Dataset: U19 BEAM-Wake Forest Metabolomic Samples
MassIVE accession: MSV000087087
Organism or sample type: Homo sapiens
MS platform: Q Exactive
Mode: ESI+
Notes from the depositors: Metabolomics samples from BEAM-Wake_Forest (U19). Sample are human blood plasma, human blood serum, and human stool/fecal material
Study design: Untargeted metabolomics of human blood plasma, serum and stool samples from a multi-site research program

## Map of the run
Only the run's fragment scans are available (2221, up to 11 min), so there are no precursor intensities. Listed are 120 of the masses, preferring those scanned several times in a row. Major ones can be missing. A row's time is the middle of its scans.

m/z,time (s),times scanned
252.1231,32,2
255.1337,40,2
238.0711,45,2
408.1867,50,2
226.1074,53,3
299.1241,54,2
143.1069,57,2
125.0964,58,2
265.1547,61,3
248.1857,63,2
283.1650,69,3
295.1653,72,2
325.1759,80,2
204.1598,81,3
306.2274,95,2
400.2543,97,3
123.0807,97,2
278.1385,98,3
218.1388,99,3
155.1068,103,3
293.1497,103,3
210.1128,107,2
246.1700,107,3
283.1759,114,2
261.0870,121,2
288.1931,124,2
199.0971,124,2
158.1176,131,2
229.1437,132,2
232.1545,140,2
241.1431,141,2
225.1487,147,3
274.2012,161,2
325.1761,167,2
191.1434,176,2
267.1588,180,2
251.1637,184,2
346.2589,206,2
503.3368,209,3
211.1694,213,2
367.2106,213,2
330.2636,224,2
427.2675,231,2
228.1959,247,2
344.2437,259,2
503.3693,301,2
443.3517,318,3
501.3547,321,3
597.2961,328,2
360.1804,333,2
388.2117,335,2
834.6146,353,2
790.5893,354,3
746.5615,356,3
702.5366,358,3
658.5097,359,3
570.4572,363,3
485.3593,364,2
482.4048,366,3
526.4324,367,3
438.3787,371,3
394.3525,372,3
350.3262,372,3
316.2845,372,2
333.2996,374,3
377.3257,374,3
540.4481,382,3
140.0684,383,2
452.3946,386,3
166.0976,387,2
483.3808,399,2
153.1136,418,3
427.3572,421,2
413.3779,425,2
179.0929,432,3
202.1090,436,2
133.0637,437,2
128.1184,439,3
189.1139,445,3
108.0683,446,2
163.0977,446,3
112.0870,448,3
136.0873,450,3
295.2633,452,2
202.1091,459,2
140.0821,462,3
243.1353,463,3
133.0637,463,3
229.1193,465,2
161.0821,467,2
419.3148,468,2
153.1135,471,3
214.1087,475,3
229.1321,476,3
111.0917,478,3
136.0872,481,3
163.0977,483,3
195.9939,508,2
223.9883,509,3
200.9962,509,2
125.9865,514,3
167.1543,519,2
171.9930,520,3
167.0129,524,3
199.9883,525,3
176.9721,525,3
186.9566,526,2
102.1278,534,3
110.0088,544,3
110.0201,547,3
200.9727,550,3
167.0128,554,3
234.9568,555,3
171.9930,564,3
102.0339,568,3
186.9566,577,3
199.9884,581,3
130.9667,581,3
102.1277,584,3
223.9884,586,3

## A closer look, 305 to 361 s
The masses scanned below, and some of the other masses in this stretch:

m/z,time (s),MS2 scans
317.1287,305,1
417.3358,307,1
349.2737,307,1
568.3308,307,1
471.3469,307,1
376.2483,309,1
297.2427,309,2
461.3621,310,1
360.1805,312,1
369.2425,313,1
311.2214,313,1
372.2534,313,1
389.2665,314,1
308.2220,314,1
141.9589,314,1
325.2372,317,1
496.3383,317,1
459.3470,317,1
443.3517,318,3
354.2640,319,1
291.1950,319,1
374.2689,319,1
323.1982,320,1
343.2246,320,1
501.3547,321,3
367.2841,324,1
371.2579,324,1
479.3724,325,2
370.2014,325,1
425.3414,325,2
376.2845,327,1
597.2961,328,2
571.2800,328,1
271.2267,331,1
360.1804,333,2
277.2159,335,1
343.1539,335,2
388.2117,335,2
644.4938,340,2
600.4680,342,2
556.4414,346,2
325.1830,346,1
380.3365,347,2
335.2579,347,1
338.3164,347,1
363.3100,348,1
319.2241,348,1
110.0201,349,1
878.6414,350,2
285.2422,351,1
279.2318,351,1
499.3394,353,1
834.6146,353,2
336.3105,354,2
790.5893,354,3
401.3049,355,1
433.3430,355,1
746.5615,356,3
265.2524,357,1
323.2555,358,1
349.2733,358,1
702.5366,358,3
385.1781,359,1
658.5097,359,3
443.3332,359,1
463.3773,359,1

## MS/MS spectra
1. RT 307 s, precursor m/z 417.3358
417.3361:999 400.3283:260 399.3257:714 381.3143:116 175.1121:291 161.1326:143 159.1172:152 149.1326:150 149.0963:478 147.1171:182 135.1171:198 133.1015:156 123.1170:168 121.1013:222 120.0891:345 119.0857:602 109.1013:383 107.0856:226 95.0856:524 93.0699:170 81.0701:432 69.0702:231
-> Likely formula C27H44O3 ([M+H]+, ion C27H45O3+). Confidence 0.75.
Chance of each structure for C27H44O3 [M+H]+:
  0.14 3beta,26-dihydroxycholest-5-en-7-one, CC(CO)CCCC(C)C1CCC2C3C(=O)C=C4CC(O)CCC4(C)C3CCC12C
  0.04 7-keto-25-hydroxycholesterol, CC(CCCC(C)(C)O)C1CCC2C3C(=O)C=C4CC(O)CCC4(C)C3CCC12C
  0.03 CC(CCC(C)(C)O)C1CCC2C3C(=O)C=C4CC(C)(O)CCC4(C)C3CCC12C
  0.79 not listed
Peak formulas, by exact mass:
  69.0702 = C5H9+
  81.0701 = C6H9+
  93.0699 = C7H9+
  95.0856 = C7H11+
  107.0856 = C8H11+
  109.1013 = C8H13+
  119.0857 = C9H11+
  121.1013 = C9H13+
  123.1170 = C9H15+
  133.1015 = C10H13+
  135.1171 = C10H15+
  147.1171 = C11H15+
  149.0963 = C10H13O+
  149.1326 = C11H17+
  159.1172 = C12H15+
  161.1326 = C12H17+
  175.1121 = C12H15O+
  381.3143 = C27H41O+
  399.3257 = C27H43O2+
  417.3361 = C27H45O3+ (precursor)

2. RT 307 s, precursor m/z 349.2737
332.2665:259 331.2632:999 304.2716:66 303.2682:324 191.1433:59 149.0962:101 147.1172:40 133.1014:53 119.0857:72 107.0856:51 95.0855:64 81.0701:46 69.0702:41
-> Likely formula C22H36O3 ([M+H]+, ion C22H37O3+). Confidence 0.83.
Peak formulas, by exact mass:
  69.0702 = C5H9+
  81.0701 = C6H9+
  95.0855 = C7H11+
  107.0856 = C8H11+
  119.0857 = C9H11+
  133.1014 = C10H13+
  147.1172 = C11H15+
  149.0962 = C10H13O+
  191.1433 = C13H19O+
  303.2682 = C21H35O+
  331.2632 = C22H35O2+

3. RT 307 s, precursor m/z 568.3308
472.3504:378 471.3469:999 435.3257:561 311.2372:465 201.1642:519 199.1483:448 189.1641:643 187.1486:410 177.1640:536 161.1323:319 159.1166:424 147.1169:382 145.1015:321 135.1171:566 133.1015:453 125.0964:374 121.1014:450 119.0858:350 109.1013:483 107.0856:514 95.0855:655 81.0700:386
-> By mass alone: 161.1323 C12H17+, 159.1166 C12H15+, 147.1169 C11H15+, 145.1015 C11H13+, 135.1171 C10H15+, 133.1015 C10H13+, 125.0964 C8H13O+, 121.1014 C9H13+, 119.0858 C9H11+, 109.1013 C8H13+, 107.0856 C8H11+, 95.0855 C7H11+, 81.0700 C6H9+. Candidate ion formulas, none certain: C30H50NO7S+, score 0.32. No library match.

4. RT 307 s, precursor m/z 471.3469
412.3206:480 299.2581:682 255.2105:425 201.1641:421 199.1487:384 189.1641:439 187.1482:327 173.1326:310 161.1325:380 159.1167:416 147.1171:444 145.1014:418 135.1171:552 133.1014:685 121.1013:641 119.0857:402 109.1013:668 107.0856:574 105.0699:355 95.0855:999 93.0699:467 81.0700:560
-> Composition C30H47O4+; not identified further. Confidence 0.99.
Peak formulas, by exact mass:
  81.0700 = C6H9+
  93.0699 = C7H9+
  95.0855 = C7H11+
  105.0699 = C8H9+
  107.0856 = C8H11+
  109.1013 = C8H13+
  119.0857 = C9H11+
  121.1013 = C9H13+
  133.1014 = C10H13+
  135.1171 = C10H15+
  145.1014 = C11H13+
  147.1171 = C11H15+
  159.1167 = C12H15+
  161.1325 = C12H17+
  173.1326 = C13H17+
  187.1482 = C14H19+
  189.1641 = C14H21+
  199.1487 = C15H19+
  201.1641 = C15H21+
  255.2105 = C19H27+
  299.2581 = C18H35O3+

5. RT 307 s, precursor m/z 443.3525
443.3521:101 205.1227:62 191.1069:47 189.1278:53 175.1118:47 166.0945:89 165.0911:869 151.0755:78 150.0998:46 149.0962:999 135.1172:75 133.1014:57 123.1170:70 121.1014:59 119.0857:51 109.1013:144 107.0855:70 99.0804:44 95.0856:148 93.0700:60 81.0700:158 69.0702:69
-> Composition C29H47O3+; not identified further. Confidence 0.99.
Peak formulas, by exact mass:
  69.0702 = C5H9+
  81.0700 = C6H9+
  93.0700 = C7H9+
  95.0856 = C7H11+
  99.0804 = C6H11O+
  107.0855 = C8H11+
  109.1013 = C8H13+
  119.0857 = C9H11+
  121.1014 = C9H13+
  123.1170 = C9H15+
  133.1014 = C10H13+
  135.1172 = C10H15+
  149.0962 = C10H13O+
  151.0755 = C9H11O2+
  165.0911 = C10H13O2+
  175.1118 = C12H15O+
  189.1278 = C13H17O+
  191.1069 = C12H15O2+
  205.1227 = C13H17O2+
  443.3521 = C29H47O3+ (precursor)

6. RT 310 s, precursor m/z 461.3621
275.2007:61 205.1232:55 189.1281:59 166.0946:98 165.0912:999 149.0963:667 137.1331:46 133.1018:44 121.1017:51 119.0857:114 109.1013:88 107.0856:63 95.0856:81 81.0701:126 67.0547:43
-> Composition C29H49O4+; not identified further. Confidence 0.90.
Peak formulas, by exact mass:
  67.0547 = C5H7+
  81.0701 = C6H9+
  95.0856 = C7H11+
  107.0856 = C8H11+
  109.1013 = C8H13+
  119.0857 = C9H11+
  121.1017 = C9H13+
  133.1018 = C10H13+
  137.1331 = C10H17+
  149.0963 = C10H13O+
  165.0912 = C10H13O2+
  189.1281 = C13H17O+
  205.1232 = C13H17O2+
  275.2007 = C18H27O2+

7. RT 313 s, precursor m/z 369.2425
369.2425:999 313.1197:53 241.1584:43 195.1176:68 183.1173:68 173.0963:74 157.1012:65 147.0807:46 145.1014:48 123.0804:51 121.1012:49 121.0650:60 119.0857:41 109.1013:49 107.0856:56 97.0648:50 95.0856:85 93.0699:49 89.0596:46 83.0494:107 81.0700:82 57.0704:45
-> Composition C24H33O3+; not identified further. Confidence 0.99.
Peak formulas, by exact mass:
  57.0704 = C4H9+
  81.0700 = C6H9+
  83.0494 = C5H7O+
  93.0699 = C7H9+
  95.0856 = C7H11+
  97.0648 = C6H9O+
  107.0856 = C8H11+
  109.1013 = C8H13+
  119.0857 = C9H11+
  121.0650 = C8H9O+
  121.1012 = C9H13+
  123.0804 = C8H11O+
  145.1014 = C11H13+
  147.0807 = C10H11O+
  157.1012 = C12H13+
  173.0963 = C12H13O+
  183.1173 = C14H15+
  195.1176 = C15H15+
  241.1584 = C17H21O+
  369.2425 = C24H33O3+ (precursor)

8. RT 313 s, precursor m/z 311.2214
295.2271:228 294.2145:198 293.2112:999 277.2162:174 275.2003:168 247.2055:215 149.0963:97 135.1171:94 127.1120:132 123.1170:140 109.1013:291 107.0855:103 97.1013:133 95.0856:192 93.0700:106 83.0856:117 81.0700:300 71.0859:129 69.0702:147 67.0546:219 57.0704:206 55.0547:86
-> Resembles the [M+H-H2O]+ spectrum of 8-hydroxy-8-(3-octyloxiran-2-yl)octanoic acid (CCCCCCCCC1OC1C(O)CCCCCCC(=O)O, m/z 297.2424); the precursor differs by +O -H2. That gives C18H31O4+. Treat the relationship as a lead only.
Peak formulas, by exact mass:
  55.0547 = C4H7+
  57.0704 = C4H9+
  67.0546 = C5H7+
  69.0702 = C5H9+
  71.0859 = C5H11+
  81.0700 = C6H9+
  83.0856 = C6H11+
  93.0700 = C7H9+
  95.0856 = C7H11+
  97.1013 = C7H13+
  107.0855 = C8H11+
  109.1013 = C8H13+
  123.1170 = C9H15+
  135.1171 = C10H15+
  149.0963 = C10H13O+
  247.2055 = C17H27O+
  275.2003 = C18H27O2+
  293.2112 = C18H29O3+

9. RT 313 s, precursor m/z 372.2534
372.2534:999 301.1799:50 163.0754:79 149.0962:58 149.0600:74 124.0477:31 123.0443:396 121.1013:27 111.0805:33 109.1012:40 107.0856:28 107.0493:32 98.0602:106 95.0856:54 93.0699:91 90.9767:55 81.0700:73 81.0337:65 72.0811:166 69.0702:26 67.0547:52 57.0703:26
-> Likely formula C23H33NO3 ([M+H]+, ion C23H34NO3+). Confidence 0.87.
Chance of each structure for C23H33NO3 [M+H]+:
  0.17 O=C(C=CC=CCCCCCCCCc1ccc(O)c(O)c1)N1CCCC1 (in silico)
  0.83 not listed
Peak formulas, by exact mass:
  57.0703 = C4H9+
  67.0547 = C5H7+
  69.0702 = C5H9+
  72.0811 = C4H10N+
  81.0337 = C5H5O+
  81.0700 = C6H9+
  93.0699 = C7H9+
  95.0856 = C7H11+
  98.0602 = C5H8NO+
  107.0493 = C7H7O+
  107.0856 = C8H11+
  109.1012 = C8H13+
  111.0805 = C7H11O+
  121.1013 = C9H13+
  123.0443 = C7H7O2+
  149.0600 = C9H9O2+
  149.0962 = C10H13O+
  163.0754 = C10H11O2+
  301.1799 = C19H25O3+
  372.2534 = C23H34NO3+ (precursor)

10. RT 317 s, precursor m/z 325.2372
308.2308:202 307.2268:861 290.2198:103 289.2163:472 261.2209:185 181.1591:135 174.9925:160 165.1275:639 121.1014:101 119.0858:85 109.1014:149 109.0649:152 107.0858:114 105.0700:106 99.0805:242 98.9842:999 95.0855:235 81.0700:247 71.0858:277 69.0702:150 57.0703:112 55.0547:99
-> Likely formula C19H32O4 ([M+H]+, ion C19H33O4+). Confidence 0.92.
Peak formulas, by exact mass:
  55.0547 = C4H7+
  57.0703 = C4H9+
  69.0702 = C5H9+
  71.0858 = C5H11+
  81.0700 = C6H9+
  95.0855 = C7H11+
  99.0805 = C6H11O+
  105.0700 = C8H9+
  107.0858 = C8H11+
  109.0649 = C7H9O+
  109.1014 = C8H13+
  119.0858 = C9H11+
  121.1014 = C9H13+
  165.1275 = C11H17O+
  181.1591 = C12H21O+
  261.2209 = C18H29O+
  289.2163 = C19H29O2+
  307.2268 = C19H31O3+

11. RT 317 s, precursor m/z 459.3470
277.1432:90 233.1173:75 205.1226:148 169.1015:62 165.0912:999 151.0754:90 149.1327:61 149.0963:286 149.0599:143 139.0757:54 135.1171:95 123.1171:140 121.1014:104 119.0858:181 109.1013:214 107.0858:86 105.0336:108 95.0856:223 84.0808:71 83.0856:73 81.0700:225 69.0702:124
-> Composition C29H47O4+; not identified further. Confidence 0.97.
Peak formulas, by exact mass:
  69.0702 = C5H9+
  81.0700 = C6H9+
  83.0856 = C6H11+
  95.0856 = C7H11+
  105.0336 = C7H5O+
  107.0858 = C8H11+
  109.1013 = C8H13+
  119.0858 = C9H11+
  121.1014 = C9H13+
  123.1171 = C9H15+
  135.1171 = C10H15+
  139.0757 = C8H11O2+
  149.0599 = C9H9O2+
  149.0963 = C10H13O+
  149.1327 = C11H17+
  151.0754 = C9H11O2+
  165.0912 = C10H13O2+
  169.1015 = C13H13+
  205.1226 = C13H17O2+
  233.1173 = C14H17O3+
  277.1432 = C16H21O4+

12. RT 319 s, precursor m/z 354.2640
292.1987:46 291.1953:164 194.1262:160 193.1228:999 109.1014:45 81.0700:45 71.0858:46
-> Likely formula C20H32O4 ([M+NH4]+, ion C20H36NO4+). Confidence 0.92.
Peak formulas, by exact mass:
  71.0858 = C5H11+
  81.0700 = C6H9+
  109.1014 = C8H13+
  193.1228 = C12H17O2+
  291.1953 = C18H27O3+

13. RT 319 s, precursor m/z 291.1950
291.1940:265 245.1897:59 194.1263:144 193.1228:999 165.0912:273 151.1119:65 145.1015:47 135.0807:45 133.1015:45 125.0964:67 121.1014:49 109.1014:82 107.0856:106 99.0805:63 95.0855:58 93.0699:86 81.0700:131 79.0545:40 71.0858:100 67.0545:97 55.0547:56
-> Composition C18H27O3+; not identified further. Confidence 0.99.
Peak formulas, by exact mass:
  55.0547 = C4H7+
  67.0545 = C5H7+
  71.0858 = C5H11+
  79.0545 = C6H7+
  81.0700 = C6H9+
  93.0699 = C7H9+
  95.0855 = C7H11+
  99.0805 = C6H11O+
  107.0856 = C8H11+
  109.1014 = C8H13+
  121.1014 = C9H13+
  125.0964 = C8H13O+
  133.1015 = C10H13+
  135.0807 = C9H11O+
  145.1015 = C11H13+
  151.1119 = C10H15O+
  165.0912 = C10H13O2+
  193.1228 = C12H17O2+
  245.1897 = C17H25O+
  291.1940 = C18H27O3+ (precursor)

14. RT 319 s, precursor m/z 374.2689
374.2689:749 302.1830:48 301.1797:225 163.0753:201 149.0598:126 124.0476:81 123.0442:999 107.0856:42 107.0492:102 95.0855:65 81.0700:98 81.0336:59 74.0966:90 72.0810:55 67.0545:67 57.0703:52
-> Composition C23H36NO3+; not identified further. Confidence 1.00.
Peak formulas, by exact mass:
  57.0703 = C4H9+
  67.0545 = C5H7+
  72.0810 = C4H10N+
  74.0966 = C4H12N+
  81.0336 = C5H5O+
  81.0700 = C6H9+
  95.0855 = C7H11+
  107.0492 = C7H7O+
  107.0856 = C8H11+
  123.0442 = C7H7O2+
  149.0598 = C9H9O2+
  163.0753 = C10H11O2+
  301.1797 = C19H25O3+
  374.2689 = C23H36NO3+ (precursor)

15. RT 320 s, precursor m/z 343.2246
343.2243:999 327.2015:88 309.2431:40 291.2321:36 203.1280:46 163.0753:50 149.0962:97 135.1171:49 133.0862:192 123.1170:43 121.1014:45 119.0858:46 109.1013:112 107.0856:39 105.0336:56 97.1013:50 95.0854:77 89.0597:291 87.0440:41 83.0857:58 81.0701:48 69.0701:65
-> Likely formula C20H32O3 ([M+Na]+, ion C20H32NaO3+). Confidence 0.91.
Chance of each structure for C20H32O3 [M+Na]+:
  0.08 CC(CC=C1C(C)C(=O)CC2C(C)(C)CCCC12C)CC(=O)O
  0.06 6-Oxocativic acid, CC1=CC(=O)C2C(C)(C)CCCC2(C)C1CCC(C)CC(=O)O
  0.05 CC1=CC(=O)CC2C1(C)CCC(C)C2(C)CCC(C)CC(=O)O
  0.81 not listed
Peak formulas, by exact mass:
  69.0701 = C5H9+
  81.0701 = C6H9+
  83.0857 = C6H11+
  87.0440 = C4H7O2+
  95.0854 = C7H11+
  97.1013 = C7H13+
  105.0336 = C7H5O+
  107.0856 = C8H11+
  109.1013 = C8H13+
  119.0858 = C9H11+
  121.1014 = C9H13+
  123.1170 = C9H15+
  135.1171 = C10H15+
  149.0962 = C10H13O+
  163.0753 = C10H11O2+
  291.2321 = C19H31O2+
  343.2243 = C20H32NaO3+ (precursor)

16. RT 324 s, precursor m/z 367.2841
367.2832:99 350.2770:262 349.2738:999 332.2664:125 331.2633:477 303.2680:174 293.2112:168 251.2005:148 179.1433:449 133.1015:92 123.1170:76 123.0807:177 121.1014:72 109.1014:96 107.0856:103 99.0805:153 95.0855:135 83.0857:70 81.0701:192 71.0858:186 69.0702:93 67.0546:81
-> Composition C22H39O4+; not identified further. Confidence 0.99.
Peak formulas, by exact mass:
  67.0546 = C5H7+
  69.0702 = C5H9+
  71.0858 = C5H11+
  81.0701 = C6H9+
  83.0857 = C6H11+
  95.0855 = C7H11+
  99.0805 = C6H11O+
  107.0856 = C8H11+
  109.1014 = C8H13+
  121.1014 = C9H13+
  123.0807 = C8H11O+
  123.1170 = C9H15+
  133.1015 = C10H13+
  179.1433 = C12H19O+
  251.2005 = C16H27O2+
  293.2112 = C18H29O3+
  303.2680 = C21H35O+
  331.2633 = C22H35O2+
  349.2738 = C22H37O3+
  367.2832 = C22H39O4+ (precursor)

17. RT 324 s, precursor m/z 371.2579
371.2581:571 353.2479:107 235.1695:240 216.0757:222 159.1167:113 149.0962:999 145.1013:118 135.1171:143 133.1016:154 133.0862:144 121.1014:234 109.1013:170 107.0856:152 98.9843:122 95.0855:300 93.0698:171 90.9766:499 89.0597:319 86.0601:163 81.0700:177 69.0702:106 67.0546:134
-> Composition C24H35O3+; not identified further. Confidence 1.00.
Chance of each structure for C24H34O3 [M+H]+:
  0.16 3-oxochola-4,6-dien-24-oate, CC(CCC(=O)O)C1CCC2C3C=CC4=CC(=O)CCC4(C)C3CCC12C
  0.84 not listed
Peak formulas, by exact mass:
  67.0546 = C5H7+
  69.0702 = C5H9+
  81.0700 = C6H9+
  93.0698 = C7H9+
  95.0855 = C7H11+
  107.0856 = C8H11+
  109.1013 = C8H13+
  121.1014 = C9H13+
  133.1016 = C10H13+
  135.1171 = C10H15+
  145.1013 = C11H13+
  149.0962 = C10H13O+
  159.1167 = C12H15+
  235.1695 = C15H23O2+
  353.2479 = C24H33O2+
  371.2581 = C24H35O3+ (precursor)

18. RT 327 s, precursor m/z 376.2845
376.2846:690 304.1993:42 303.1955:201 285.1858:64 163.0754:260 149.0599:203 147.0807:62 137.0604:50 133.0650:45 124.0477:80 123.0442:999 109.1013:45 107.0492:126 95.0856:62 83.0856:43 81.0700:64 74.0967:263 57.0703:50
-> Likely formula C23H37NO3 ([M+H]+, ion C23H38NO3+). Confidence 0.90.
Chance of each structure for C23H37NO3 [M+H]+:
  0.14 CC(C)CNC(=O)C=CCCCCCCCCCCc1ccc(O)c(O)c1 (in silico)
  0.86 not listed
Peak formulas, by exact mass:
  57.0703 = C4H9+
  74.0967 = C4H12N+
  81.0700 = C6H9+
  83.0856 = C6H11+
  95.0856 = C7H11+
  107.0492 = C7H7O+
  109.1013 = C8H13+
  123.0442 = C7H7O2+
  133.0650 = C9H9O+
  137.0604 = C8H9O2+
  147.0807 = C10H11O+
  149.0599 = C9H9O2+
  163.0754 = C10H11O2+
  303.1955 = C19H27O3+
  376.2846 = C23H38NO3+ (precursor)

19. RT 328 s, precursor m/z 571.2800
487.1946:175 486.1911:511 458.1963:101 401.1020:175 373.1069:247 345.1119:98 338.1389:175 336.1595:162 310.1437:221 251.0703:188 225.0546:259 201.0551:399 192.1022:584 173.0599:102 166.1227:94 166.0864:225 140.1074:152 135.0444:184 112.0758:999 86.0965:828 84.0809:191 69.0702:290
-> Likely formula C34H38N2O6 ([M+H]+, ion C34H39N2O6+). Confidence 0.99. Class: Benzodioxoles.
Chance of each structure for C34H38N2O6 [M+H]+:
  0.14 O=C(C1C=CC(c2ccc3c(c2)OCO3)C(C=Cc2ccc3c(c2)OCO3)C1C(=O)N1CCCCC1)N1CCCCC1
  0.05 O=C(C1C=CC(c2ccc3c(c2)OCO3)C(C(=O)N2CCCCC2)C1C=Cc1ccc2c(c1)OCO2)N1CCCCC1
  0.03 O=C(C=CC1C(C(=O)N2CCCCC2)C(C=Cc2ccc3c(c2)OCO3)C1c1ccc2c(c1)OCO2)N1CCCCC1
  0.03 O=C(C=CC1C(C(=O)N2CCCCC2)C=CC(c2ccc3c(c2)OCO3)C1c1ccc2c(c1)OCO2)N1CCCCC1
  0.75 not listed
Peak formulas, by exact mass:
  69.0702 = C5H9+
  84.0809 = C5H10N+
  86.0965 = C5H12N+
  112.0758 = C6H10NO+
  135.0444 = C8H7O2+
  140.1074 = C8H14NO+
  166.0864 = C9H12NO2+
  166.1227 = C10H16NO+
  173.0599 = C11H9O2+
  192.1022 = C11H14NO2+
  201.0551 = C12H9O3+
  225.0546 = C14H9O3+
  251.0703 = C16H11O3+
  310.1437 = C19H20NO3+
  336.1595 = C21H22NO3+
  338.1389 = C20H20NO4+
  345.1119 = C22H17O4+
  373.1069 = C23H17O5+
  401.1020 = C24H17O6+
  458.1963 = C28H28NO5+
  486.1911 = C29H28NO6+

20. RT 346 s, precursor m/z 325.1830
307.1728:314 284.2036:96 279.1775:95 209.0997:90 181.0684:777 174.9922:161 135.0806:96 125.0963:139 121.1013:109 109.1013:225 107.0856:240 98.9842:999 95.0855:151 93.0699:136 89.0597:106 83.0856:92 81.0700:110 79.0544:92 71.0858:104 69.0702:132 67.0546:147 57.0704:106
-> Tentative composition C18H29O3S+. Confidence 0.66.
Peak formulas, by exact mass:
  57.0704 = C4H9+
  67.0546 = C5H7+
  69.0702 = C5H9+
  71.0858 = C5H11+
  79.0544 = C6H7+
  81.0700 = C6H9+
  83.0856 = C6H11+
  93.0699 = C7H9+
  95.0855 = C7H11+
  107.0856 = C8H11+
  109.1013 = C8H13+
  121.1013 = C9H13+
  125.0963 = C8H13O+
  135.0806 = C9H11O+
  181.0684 = C10H13OS+
  209.0997 = C12H17OS+
  279.1775 = C17H27OS+
  307.1728 = C18H27O2S+

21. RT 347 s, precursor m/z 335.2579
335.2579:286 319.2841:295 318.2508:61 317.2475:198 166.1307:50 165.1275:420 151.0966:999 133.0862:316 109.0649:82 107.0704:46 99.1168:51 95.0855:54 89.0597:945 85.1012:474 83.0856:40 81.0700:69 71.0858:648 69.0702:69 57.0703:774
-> Composition C21H35O3+; not identified further. Confidence 0.99.
Peak formulas, by exact mass:
  57.0703 = C4H9+
  69.0702 = C5H9+
  71.0858 = C5H11+
  81.0700 = C6H9+
  83.0856 = C6H11+
  85.1012 = C6H13+
  95.0855 = C7H11+
  99.1168 = C7H15+
  107.0704 = C4H11O3+
  109.0649 = C7H9O+
  165.1275 = C11H17O+
  317.2475 = C21H33O2+
  335.2579 = C21H35O3+ (precursor)

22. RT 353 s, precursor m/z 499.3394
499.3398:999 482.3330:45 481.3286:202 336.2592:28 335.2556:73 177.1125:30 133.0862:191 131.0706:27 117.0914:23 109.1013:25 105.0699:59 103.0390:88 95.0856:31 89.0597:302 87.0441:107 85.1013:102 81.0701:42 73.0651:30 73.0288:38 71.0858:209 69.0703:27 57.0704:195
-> Tentative composition C29H48NaO5+. Another ion of the same compound would help confirm this. Confidence 0.55.
Peak formulas, by exact mass:
  57.0704 = C4H9+
  69.0703 = C5H9+
  71.0858 = C5H11+
  73.0288 = C3H5O2+
  73.0651 = C4H9O+
  81.0701 = C6H9+
  85.1013 = C6H13+
  87.0441 = C4H7O2+
  95.0856 = C7H11+
  103.0390 = C4H7O3+
  105.0699 = C8H9+
  109.1013 = C8H13+
  117.0914 = C6H13O2+
  131.0706 = C6H11O3+
  335.2556 = C19H36NaO3+
  481.3286 = C29H46NaO4+
  499.3398 = C29H48NaO5+ (precursor)

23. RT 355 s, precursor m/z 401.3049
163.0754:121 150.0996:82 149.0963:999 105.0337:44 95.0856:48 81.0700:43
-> Tentative composition C26H41O3+. A better scan would help confirm this. Confidence 0.81.
Peak formulas, by exact mass:
  81.0700 = C6H9+
  95.0856 = C7H11+
  105.0337 = C7H5O+
  149.0963 = C10H13O+
  163.0754 = C10H11O2+

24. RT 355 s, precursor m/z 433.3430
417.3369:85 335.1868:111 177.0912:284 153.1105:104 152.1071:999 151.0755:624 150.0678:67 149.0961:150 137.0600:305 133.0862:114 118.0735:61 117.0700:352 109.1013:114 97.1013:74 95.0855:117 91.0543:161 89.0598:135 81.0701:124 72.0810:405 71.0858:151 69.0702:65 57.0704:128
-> Tentative composition C26H45N2O3+. Confidence 0.58.
Peak formulas, by exact mass:
  57.0704 = C4H9+
  69.0702 = C5H9+
  71.0858 = C5H11+
  72.0810 = C4H10N+
  81.0701 = C6H9+
  91.0543 = C7H7+
  95.0855 = C7H11+
  97.1013 = C7H13+
  109.1013 = C8H13+
  117.0700 = C9H9+
  137.0600 = C8H9O2+
  149.0961 = C10H13O+
  151.0755 = C9H11O2+
  152.1071 = C9H14NO+
  177.0912 = C11H13O2+

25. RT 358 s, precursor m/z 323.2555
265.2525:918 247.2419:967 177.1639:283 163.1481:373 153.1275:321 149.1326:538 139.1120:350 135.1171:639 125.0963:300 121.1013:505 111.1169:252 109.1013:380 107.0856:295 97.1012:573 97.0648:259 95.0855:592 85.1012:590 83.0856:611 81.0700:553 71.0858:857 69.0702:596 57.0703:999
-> Tentative composition C18H36NaO3+. Confidence 0.85.
Peak formulas, by exact mass:
  57.0703 = C4H9+
  69.0702 = C5H9+
  71.0858 = C5H11+
  81.0700 = C6H9+
  83.0856 = C6H11+
  85.1012 = C6H13+
  95.0855 = C7H11+
  97.0648 = C6H9O+
  97.1012 = C7H13+
  107.0856 = C8H11+
  109.1013 = C8H13+
  111.1169 = C8H15+
  121.1013 = C9H13+
  125.0963 = C8H13O+
  135.1171 = C10H15+
  139.1120 = C9H15O+
  149.1326 = C11H17+
  153.1275 = C10H17O+
  163.1481 = C12H19+
  177.1639 = C13H21+
  247.2419 = C18H31+
  265.2525 = C18H33O+

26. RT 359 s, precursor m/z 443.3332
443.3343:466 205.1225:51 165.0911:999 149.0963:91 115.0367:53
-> Tentative composition C23H48NaO6+. Another ion of the same compound would help confirm this. Confidence 0.59.
Peak formulas, by exact mass:
  115.0367 = C3H8NaO3+
  149.0963 = C10H13O+
  165.0911 = C10H13O2+
  443.3343 = C23H48NaO6+ (precursor)

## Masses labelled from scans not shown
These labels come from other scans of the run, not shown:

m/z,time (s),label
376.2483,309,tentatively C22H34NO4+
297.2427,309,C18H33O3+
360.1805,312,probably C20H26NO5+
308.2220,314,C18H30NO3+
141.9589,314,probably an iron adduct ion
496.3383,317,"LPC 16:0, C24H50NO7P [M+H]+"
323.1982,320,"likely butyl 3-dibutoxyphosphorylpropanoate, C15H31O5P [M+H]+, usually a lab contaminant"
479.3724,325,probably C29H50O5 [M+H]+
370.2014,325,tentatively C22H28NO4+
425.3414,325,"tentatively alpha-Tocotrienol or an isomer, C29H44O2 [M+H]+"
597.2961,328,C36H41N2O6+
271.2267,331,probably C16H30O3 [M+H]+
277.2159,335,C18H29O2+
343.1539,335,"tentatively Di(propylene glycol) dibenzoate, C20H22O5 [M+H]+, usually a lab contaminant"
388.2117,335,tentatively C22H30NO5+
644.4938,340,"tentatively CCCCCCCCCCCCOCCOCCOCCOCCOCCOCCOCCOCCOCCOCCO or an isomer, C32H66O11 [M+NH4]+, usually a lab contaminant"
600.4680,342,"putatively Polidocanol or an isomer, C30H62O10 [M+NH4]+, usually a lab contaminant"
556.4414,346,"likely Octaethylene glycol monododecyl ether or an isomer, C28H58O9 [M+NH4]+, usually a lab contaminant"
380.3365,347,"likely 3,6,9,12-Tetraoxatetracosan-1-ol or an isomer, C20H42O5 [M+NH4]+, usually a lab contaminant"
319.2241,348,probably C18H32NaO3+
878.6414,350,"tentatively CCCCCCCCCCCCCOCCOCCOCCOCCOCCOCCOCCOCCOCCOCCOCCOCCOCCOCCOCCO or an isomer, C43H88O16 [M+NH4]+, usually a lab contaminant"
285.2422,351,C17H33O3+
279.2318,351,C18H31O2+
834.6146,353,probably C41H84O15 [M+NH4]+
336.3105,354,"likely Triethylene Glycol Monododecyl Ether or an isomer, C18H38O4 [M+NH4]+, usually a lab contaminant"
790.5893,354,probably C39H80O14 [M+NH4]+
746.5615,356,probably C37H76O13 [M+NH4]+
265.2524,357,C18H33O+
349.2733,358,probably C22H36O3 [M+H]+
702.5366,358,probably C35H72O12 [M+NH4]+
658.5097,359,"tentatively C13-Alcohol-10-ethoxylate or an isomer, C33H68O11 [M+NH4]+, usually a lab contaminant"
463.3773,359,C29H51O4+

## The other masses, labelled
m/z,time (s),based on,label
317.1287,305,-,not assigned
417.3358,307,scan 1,probably C27H44O3 [M+H]+
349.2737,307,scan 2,probably C22H36O3 [M+H]+
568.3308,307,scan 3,not assigned
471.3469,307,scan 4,C30H47O4+
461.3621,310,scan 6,C29H49O4+
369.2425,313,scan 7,C24H33O3+
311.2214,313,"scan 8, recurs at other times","C18H31O4+ (perhaps background, or a peak's tail)"
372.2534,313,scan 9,probably C23H33NO3 [M+H]+
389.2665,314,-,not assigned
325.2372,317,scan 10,probably C19H32O4 [M+H]+
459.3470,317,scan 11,C29H47O4+
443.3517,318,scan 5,C29H47O3+
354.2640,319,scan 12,probably C20H32O4 [M+NH4]+
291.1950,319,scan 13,C18H27O3+
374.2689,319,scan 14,C23H36NO3+
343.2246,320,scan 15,probably C20H32O3 [M+Na]+
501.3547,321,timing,probably [M+Na]+ of the molecule that gives 479.3724 (C29H50O5)
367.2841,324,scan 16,C22H39O4+
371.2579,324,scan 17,C24H35O3+
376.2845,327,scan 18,probably C23H37NO3 [M+H]+
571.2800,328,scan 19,probably C34H38N2O6 [M+H]+
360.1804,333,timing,"probably [M+NH4]+ of the molecule that gives 343.1539 (tentatively Di(propylene glycol) dibenzoate), usually a lab contaminant"
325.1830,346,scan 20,tentatively C18H29O3S+
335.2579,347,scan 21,C21H35O3+
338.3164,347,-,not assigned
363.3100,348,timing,"probably [M+H]+ of the molecule that gives 380.3365 (likely 3,6,9,12-Tetraoxatetracosan-1-ol or an isomer), usually a lab contaminant"
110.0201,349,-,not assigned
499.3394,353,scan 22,tentatively C29H48NaO5+
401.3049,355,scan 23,tentatively C26H41O3+
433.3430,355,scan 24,tentatively C26H45N2O3+
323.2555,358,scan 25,tentatively C18H36NaO3+
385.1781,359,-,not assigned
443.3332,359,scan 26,tentatively C23H48NaO6+

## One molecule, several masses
- At 325 s, 2 masses probably come from one molecule, C29H50O5: 479.3724 [M+H]+ and 501.3547 [M+Na]+.
- At 335 s, 2 masses probably come from one molecule, tentatively Di(propylene glycol) dibenzoate (C20H22O5), usually a lab contaminant: 343.1539 [M+H]+ and 360.1804 [M+NH4]+.
- At 347 s, 2 masses probably come from one molecule, likely 3,6,9,12-Tetraoxatetracosan-1-ol or an isomer (C20H42O5), usually a lab contaminant: 380.3365 [M+NH4]+ and 363.3100 [M+H]+.